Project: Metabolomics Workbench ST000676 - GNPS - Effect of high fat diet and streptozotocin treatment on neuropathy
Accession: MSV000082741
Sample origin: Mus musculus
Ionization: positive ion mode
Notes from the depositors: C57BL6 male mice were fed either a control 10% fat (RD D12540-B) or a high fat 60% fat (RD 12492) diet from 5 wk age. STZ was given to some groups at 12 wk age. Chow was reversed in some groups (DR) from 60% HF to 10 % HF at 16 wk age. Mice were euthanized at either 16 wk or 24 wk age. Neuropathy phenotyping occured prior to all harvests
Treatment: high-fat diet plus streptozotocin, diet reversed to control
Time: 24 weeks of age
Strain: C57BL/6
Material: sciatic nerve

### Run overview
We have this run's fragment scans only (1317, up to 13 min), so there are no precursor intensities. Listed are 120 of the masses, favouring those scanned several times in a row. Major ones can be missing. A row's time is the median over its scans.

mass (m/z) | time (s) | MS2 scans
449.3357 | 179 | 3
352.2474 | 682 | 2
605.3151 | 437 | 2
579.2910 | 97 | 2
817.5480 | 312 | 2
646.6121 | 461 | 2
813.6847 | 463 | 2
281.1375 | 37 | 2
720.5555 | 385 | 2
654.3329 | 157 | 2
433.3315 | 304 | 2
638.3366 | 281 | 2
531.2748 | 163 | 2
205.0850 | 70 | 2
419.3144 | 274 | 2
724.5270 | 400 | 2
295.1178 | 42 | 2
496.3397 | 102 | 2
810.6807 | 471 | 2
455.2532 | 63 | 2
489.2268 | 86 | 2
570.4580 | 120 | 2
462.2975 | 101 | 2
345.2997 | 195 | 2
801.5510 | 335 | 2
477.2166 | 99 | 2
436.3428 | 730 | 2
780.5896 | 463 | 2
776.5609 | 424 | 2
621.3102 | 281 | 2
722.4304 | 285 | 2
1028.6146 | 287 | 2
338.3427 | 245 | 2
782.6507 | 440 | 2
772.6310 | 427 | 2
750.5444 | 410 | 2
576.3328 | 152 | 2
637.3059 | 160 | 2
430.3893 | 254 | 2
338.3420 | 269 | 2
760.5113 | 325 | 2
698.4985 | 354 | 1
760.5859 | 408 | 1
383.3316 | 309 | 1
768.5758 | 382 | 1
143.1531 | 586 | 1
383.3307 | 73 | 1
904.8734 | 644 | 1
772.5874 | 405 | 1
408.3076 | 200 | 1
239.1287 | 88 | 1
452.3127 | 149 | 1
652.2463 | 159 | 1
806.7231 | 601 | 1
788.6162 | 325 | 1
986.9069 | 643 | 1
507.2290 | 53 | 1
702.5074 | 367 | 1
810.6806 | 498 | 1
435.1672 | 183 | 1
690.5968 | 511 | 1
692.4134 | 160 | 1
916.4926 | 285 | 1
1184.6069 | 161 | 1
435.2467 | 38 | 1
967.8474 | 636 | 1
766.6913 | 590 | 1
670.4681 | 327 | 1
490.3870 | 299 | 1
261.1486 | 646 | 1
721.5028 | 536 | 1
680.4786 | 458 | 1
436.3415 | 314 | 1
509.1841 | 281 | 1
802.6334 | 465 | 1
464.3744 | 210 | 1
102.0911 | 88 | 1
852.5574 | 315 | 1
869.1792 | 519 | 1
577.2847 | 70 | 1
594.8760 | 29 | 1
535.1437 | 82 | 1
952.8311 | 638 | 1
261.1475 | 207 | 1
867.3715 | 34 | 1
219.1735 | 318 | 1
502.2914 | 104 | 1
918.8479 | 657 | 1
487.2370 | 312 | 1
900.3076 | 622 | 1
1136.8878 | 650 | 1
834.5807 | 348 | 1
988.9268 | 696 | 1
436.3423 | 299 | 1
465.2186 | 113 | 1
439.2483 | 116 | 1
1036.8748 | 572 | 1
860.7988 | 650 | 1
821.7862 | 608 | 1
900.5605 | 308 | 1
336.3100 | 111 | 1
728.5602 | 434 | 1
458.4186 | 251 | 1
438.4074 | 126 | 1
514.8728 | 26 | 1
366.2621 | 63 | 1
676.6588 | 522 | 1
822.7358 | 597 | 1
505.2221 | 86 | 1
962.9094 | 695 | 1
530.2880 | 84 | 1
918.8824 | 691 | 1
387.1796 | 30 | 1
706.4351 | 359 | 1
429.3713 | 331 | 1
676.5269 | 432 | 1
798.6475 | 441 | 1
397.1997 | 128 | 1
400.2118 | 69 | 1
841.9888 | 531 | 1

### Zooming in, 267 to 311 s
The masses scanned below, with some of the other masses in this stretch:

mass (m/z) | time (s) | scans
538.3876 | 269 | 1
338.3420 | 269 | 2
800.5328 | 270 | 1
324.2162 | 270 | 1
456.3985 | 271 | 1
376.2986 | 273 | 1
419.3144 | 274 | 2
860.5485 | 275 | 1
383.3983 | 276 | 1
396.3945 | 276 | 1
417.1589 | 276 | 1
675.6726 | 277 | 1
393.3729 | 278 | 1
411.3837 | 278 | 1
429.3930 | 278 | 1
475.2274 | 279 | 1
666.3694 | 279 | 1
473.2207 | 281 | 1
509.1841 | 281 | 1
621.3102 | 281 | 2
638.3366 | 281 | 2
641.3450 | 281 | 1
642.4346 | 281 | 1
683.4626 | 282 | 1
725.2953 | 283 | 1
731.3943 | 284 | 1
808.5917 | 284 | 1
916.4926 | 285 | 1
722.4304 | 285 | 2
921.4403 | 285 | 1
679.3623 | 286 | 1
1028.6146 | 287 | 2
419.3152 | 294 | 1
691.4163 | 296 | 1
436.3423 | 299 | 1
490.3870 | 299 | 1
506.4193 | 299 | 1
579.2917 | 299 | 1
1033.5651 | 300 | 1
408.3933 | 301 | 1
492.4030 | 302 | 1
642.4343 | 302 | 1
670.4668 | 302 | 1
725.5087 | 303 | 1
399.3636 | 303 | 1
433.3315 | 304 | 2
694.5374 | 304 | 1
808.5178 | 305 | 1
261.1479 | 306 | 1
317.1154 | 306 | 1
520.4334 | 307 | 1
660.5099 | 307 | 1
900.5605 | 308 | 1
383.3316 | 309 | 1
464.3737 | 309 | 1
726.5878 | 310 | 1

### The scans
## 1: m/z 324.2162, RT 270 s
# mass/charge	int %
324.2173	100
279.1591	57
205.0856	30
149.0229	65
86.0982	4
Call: Tentative composition C18H30NO4+. A better scan would help confirm this. (p = 0.88).
Peak formulas, by exact mass:
  149.0229 C8H5O3+
  279.1591 C16H23O4+ (C2H7N lost)
  324.2173 C18H30NO4+ precursor

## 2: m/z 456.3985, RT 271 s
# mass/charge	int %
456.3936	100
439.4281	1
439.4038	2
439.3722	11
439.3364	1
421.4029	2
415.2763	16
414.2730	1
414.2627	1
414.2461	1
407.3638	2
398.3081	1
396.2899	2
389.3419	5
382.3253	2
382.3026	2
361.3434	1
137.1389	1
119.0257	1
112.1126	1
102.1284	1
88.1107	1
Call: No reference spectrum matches. No confident formula. Losses from the precursor: NH3 to 439.3722. By mass alone: 112.1126 C7H14N+.

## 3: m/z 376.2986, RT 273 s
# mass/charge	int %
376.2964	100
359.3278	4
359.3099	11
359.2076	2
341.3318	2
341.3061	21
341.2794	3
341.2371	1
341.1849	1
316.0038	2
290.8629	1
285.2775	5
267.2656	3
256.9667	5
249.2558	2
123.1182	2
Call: Tentative composition C22H43KNO+. Another ion of the same compound would help confirm this.

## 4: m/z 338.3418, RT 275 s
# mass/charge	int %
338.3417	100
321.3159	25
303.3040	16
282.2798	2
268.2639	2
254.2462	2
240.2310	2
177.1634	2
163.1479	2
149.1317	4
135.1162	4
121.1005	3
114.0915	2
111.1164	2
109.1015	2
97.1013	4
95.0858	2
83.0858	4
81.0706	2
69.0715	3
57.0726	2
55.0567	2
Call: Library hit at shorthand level: FA 22:1 amide | C22H43NO | [M+H]+.
Peak formulas, by exact mass:
  81.0706 C6H9+
  83.0858 C6H11+
  95.0858 C7H11+
  97.1013 C7H13+
  109.1015 C8H13+
  111.1164 C8H15+
  114.0915 C6H12NO+
  121.1005 C9H13+
  135.1162 C10H15+
  149.1317 C11H17+
  163.1479 C12H19+
  177.1634 C13H21+
  240.2310 C15H30NO+ (C7H14 lost)
  254.2462 C16H32NO+ (C6H12 lost)
  268.2639 C17H34NO+ (C5H10 lost)
  303.3040 C22H39+ (H2O + NH3 lost)
  321.3159 C22H41O+ (NH3 lost)
  338.3417 C22H44NO+ precursor

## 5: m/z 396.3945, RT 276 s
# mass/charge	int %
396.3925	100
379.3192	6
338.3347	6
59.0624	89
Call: Tentative composition C24H50N3O+. Another ion of the same compound would help confirm this.

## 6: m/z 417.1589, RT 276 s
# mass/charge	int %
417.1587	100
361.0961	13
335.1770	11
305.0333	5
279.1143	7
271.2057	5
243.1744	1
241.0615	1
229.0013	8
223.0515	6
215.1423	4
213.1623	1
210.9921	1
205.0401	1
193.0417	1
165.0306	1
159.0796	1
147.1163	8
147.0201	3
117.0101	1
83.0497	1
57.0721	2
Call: [M+H]+ of C19H30O6P2, probably CC(C)(C)c1ccc(OP2OCC3(COP(O)OC3)CO2)c(C(C)(C)C)c1. (p = 0.79). Likely class: Benzene and substituted derivatives.
Candidates for C19H30O6P2 [M+H]+, with the chance of each:
  0.79 CC(C)(C)c1ccc(OP2OCC3(COP(O)OC3)CO2)c(C(C)(C)C)c1
  0.21 not listed
Peak formulas, by exact mass:
  83.0497 C5H7O+
  147.0201 C5H8O3P+
  147.1163 C11H15+
  159.0796 C11H11O+
  210.9921 C5H9O5P2+ (piece *P1OCC2(CO1)COP(O)OC2)
  213.1623 C16H21+
  215.1423 C15H19O+
  223.0515 C11H12O3P+
  229.0013 C5H11O6P2+ (piece *OP1OCC2(COP(O)OC2)CO1)
  243.1744 C17H23O+
  279.1143 C15H20O3P+
  305.0333 C11H15O6P2+
  335.1770 C19H28O3P+ (H3O3P lost)
  361.0961 C15H23O6P2+ (C4H8 lost)
  417.1587 C19H31O6P2+ precursor

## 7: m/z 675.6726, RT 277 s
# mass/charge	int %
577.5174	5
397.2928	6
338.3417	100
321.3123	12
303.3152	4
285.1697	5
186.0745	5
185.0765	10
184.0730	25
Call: Tentative composition C44H87N2O2+. A better scan would help confirm this. (p = 0.78).
Peak formulas, by exact mass:
  338.3417 C22H44NO+

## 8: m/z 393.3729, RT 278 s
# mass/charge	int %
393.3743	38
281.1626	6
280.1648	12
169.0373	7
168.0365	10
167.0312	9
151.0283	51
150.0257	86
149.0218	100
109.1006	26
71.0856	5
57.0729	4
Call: Tentative composition C26H49O2+. Another ion of the same compound would help confirm this. Some main peaks are unassigned, so the spectrum may be mixed.

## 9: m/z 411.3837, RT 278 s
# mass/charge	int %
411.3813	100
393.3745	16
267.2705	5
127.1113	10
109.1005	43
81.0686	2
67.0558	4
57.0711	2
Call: Tentative composition C26H51O3+. A better scan would help confirm this. (p = 0.78).
Peak formulas, by exact mass:
  109.1005 C8H13+
  127.1113 C8H15O+
  411.3813 C26H51O3+ precursor

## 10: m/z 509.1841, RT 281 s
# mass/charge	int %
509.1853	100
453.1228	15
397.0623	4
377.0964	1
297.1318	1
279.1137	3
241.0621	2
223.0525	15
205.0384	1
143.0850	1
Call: Reads as metal adduct ion. (p = 0.66)

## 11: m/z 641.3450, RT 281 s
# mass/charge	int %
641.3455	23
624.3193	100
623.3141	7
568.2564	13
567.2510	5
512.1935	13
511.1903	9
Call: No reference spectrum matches. Formula candidates: C35H50ClN4O5+ 0.09. Losses from the precursor: NH3 to 624.3193.

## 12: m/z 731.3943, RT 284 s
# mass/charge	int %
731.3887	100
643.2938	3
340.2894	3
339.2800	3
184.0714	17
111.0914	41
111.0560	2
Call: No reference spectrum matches. No confident formula. By mass alone: 111.0914 C6H11N2+, 111.0560 C5H7N2O+.

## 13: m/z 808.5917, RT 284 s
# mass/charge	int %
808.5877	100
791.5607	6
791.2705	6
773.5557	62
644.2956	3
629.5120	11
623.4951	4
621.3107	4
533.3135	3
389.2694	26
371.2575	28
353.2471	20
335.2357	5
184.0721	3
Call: Tentative composition C46H82NO10+. (p = 0.80).
Peak formulas, by exact mass:
  335.2357 C24H31O+
  353.2471 C24H33O2+
  371.2575 C24H35O3+
  389.2694 C24H37O4+
  629.5120 C40H69O5+
  773.5557 C46H77O9+ (H2O + NH3 lost)
  791.5607 C46H79O10+ (NH3 lost)
  808.5877 C46H82NO10+ precursor

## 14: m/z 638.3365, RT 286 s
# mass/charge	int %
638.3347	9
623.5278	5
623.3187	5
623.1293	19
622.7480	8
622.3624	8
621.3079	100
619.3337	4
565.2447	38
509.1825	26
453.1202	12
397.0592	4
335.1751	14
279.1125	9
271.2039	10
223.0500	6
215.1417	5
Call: Tentative composition C33H54NO7P2+. (p = 0.59).
Candidates for C33H50O7P2 [M+NH4]+, with the chance of each:
  0.39 CC(C)(C)c1ccc(OP2OCC3(CO2)COP(=O)(Oc2ccc(C(C)(C)C)cc2C(C)(C)C)OC3)c(C(C)(C)C)c1
  0.61 not listed
Peak formulas, by exact mass:
  215.1417 C15H19O+
  223.0500 C4H17O6P2+
  271.2039 C19H27O+
  397.0592 C17H19O7P2+
  453.1202 C21H27O7P2+
  509.1825 C25H35O7P2+
  565.2447 C29H43O7P2+ (C4H11N lost)
  621.3079 C33H51O7P2+ (NH3 lost)
  638.3347 C33H54NO7P2+ precursor

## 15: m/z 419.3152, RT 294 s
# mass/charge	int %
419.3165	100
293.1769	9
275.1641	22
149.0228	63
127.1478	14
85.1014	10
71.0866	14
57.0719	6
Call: Likely Diisononyl phthalate, CC(C)CCCCCCOC(=O)c1ccccc1C(=O)OCCCCCCC(C)C or a close isomer (C26H42O4, [M+H]+). (p = 0.76). Likely class: Benzene and substituted derivatives.
Peak formulas, by exact mass:
  85.1014 C6H13+
  127.1478 C9H19+
  149.0228 C8H5O3+
  275.1641 C17H23O3+
  419.3165 C26H43O4+ precursor

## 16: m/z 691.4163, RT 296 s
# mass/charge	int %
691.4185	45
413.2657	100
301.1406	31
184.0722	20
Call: Likely formula C40H60O8 ([M+Na]+, ion C40H60NaO8+). (p = 0.75).
Peak formulas, by exact mass:
  301.1406 C16H22NaO4+
  691.4185 C40H60NaO8+ precursor

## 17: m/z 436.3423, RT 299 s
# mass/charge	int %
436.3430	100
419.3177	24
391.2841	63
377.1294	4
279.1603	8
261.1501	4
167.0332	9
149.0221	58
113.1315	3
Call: Comes out with scan 15, and the two masses fit one molecule, C26H42O4, as [M+H]+ there and [M+NH4]+ here. So this ion is probably C26H46NO4+.
Candidates for C26H42O4 [M+NH4]+, with the chance of each:
  0.26 Diisononyl phthalate, CC(C)CCCCCCOC(=O)c1ccccc1C(=O)OCCCCCCC(C)C
  0.06 Dinonyl phthalate, CCCCCCCCCOC(=O)c1ccccc1C(=O)OCCCCCCCCC
  0.05 Octyl decyl phthalate, CCCCCCCCCCOC(=O)c1ccccc1C(=O)OCCCCCCCC
  0.03 2-(11-methylheptadecoxycarbonyl)benzoic acid, CCCCCCC(C)CCCCCCCCCCOC(=O)c1ccccc1C(=O)O
  0.60 not listed
Peak formulas, by exact mass:
  113.1315 C8H17+
  149.0221 C8H5O3+
  167.0332 C8H7O4+
  391.2841 C24H39O4+ (C2H7N lost)
  436.3430 C26H46NO4+ precursor

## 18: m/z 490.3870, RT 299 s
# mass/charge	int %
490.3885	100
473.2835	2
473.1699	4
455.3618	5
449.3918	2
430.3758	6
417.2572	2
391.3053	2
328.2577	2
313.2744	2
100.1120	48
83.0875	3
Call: Tentative composition C30H52NO4+. A better scan would help confirm this. (p = 0.86).
Peak formulas, by exact mass:
  100.1120 C6H14N+
  313.2744 C19H37O3+
  490.3885 C30H52NO4+ precursor

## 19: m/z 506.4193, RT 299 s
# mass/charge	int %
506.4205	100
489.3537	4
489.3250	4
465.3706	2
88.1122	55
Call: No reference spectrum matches. Formula candidates: C31H56NO4+ 0.11. By mass alone: 88.1122 C5H14N+.

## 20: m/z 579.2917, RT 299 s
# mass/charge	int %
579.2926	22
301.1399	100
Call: The ion is C32H44NaO8+. (p = 0.93).
Peak formulas, by exact mass:
  301.1399 C16H22NaO4+
  579.2926 C32H44NaO8+ precursor

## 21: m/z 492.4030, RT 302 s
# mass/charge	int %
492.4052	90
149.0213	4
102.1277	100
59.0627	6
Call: Tentative composition C30H54NO4+. A better scan would help confirm this. (p = 0.72).
Peak formulas, by exact mass:
  102.1277 C6H16N+
  492.4052 C30H54NO4+ precursor

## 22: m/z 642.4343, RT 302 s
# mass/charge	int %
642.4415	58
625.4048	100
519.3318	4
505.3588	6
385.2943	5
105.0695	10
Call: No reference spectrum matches. Formula candidates: C33H60N3O9+ 0.22. Losses from the precursor: NH3 to 625.4048. By mass alone: 105.0695 C8H9+.

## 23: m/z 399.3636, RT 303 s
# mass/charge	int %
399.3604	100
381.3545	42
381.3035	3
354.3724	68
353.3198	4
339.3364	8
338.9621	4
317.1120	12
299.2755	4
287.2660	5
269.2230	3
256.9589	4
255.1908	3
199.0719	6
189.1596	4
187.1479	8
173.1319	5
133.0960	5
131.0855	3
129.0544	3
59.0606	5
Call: Tentative composition C28H47O+. A better scan would help confirm this.

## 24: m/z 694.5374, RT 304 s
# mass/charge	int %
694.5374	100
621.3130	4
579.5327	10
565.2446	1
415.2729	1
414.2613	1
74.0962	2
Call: The ion is C37H77NO8P+. A better scan would help confirm this.

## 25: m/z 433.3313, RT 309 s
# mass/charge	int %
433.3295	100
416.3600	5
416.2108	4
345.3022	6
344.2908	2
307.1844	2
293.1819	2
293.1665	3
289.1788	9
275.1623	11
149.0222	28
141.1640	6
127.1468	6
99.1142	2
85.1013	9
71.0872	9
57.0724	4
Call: Likely formula C27H44O4 ([M+H]+, ion C27H45O4+). (p = 0.92). Likely class: Benzene and substituted derivatives. A better scan would help confirm this.
Candidates for C27H44O4 [M+H]+, with the chance of each:
  0.13 2-O-decyl 1-O-nonyl benzene-1,2-dicarboxylate, CCCCCCCCCCOC(=O)c1ccccc1C(=O)OCCCCCCCCC
  0.87 not listed
Peak formulas, by exact mass:
  85.1013 C6H13+
  141.1640 C10H21+
  149.0222 C8H5O3+
  275.1623 C17H23O3+
  289.1788 C18H25O3+
  433.3295 C27H45O4+ precursor

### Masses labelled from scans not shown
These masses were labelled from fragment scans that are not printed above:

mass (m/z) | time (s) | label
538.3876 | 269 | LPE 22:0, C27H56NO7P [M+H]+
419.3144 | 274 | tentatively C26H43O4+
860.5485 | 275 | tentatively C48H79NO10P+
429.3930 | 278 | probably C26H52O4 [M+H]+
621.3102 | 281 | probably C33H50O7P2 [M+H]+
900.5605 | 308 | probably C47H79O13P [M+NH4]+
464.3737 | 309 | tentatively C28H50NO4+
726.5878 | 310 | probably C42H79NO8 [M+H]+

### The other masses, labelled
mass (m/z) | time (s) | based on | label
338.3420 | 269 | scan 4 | putatively FA 22:1 amide, C22H43NO [M+H]+, usually a lab contaminant
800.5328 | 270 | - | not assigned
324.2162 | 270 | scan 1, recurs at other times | tentatively C18H30NO4+ (perhaps background, or a peak's tail)
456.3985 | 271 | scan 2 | not assigned
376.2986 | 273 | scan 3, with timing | probably [M+K]+ of the molecule that gives 338.3420 (putatively FA 22:1 amide), usually a lab contaminant
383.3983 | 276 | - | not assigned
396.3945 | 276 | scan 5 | tentatively C24H50N3O+
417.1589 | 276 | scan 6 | likely CC(C)(C)c1ccc(OP2OCC3(COP(O)OC3)CO2)c(C(C)(C)C)c1, C19H30O6P2 [M+H]+, usually a lab contaminant
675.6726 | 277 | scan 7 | tentatively C44H87N2O2+
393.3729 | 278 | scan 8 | tentatively C26H49O2+ (the spectrum may be mixed)
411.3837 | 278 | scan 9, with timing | probably [M+H-H2O]+ of the molecule that gives 429.3930 (C26H52O4)
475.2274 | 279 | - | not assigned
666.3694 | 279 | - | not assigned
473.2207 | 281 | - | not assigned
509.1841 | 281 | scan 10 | probably a metal adduct ion
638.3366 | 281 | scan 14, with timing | probably [M+NH4]+ of the molecule that gives 621.3102 (C33H50O7P2)
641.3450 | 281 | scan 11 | not assigned
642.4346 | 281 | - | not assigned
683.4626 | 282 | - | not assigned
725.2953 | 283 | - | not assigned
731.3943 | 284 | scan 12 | not assigned
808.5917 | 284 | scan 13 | tentatively C46H82NO10+
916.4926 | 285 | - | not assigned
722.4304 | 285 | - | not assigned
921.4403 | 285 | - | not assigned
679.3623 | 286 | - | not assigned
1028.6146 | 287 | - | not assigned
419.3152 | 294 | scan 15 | likely Diisononyl phthalate or an isomer, C26H42O4 [M+H]+, usually a lab contaminant
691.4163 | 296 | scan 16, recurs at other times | probably C40H60O8 [M+Na]+ (perhaps background, or a peak's tail)
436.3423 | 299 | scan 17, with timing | probably [M+NH4]+ of the molecule that gives 419.3152 (likely Diisononyl phthalate or an isomer), usually a lab contaminant
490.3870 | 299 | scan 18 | tentatively C30H52NO4+
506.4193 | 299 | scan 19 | not assigned
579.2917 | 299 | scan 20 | C32H44NaO8+
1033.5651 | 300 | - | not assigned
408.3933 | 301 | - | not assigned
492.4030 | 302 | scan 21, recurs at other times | tentatively C30H54NO4+ (perhaps background, or a peak's tail)
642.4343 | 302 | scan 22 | not assigned
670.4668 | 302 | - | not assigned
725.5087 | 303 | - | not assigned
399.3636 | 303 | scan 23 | tentatively C28H47O+
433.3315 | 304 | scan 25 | probably C27H44O4 [M+H]+
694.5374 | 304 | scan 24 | probably C37H77NO8P+
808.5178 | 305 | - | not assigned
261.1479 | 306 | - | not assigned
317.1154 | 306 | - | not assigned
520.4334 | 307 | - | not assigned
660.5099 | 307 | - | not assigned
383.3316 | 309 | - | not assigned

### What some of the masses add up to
- At 269 s, 2 masses probably come from one molecule, putatively FA 22:1 amide (C22H43NO), usually a lab contaminant: 338.3420 [M+H]+ and 376.2986 [M+K]+.
- At 278 s, 2 masses probably come from one molecule, C26H52O4: 429.3930 [M+H]+ and 411.3837 [M+H-H2O]+.
- At 281 s, 2 masses probably come from one molecule, C33H50O7P2: 621.3102 [M+H]+ and 638.3366 [M+NH4]+.
- At 294 s, 2 masses probably come from one molecule, likely Diisononyl phthalate or an isomer (C26H42O4), usually a lab contaminant: 419.3152 [M+H]+ and 436.3423 [M+NH4]+.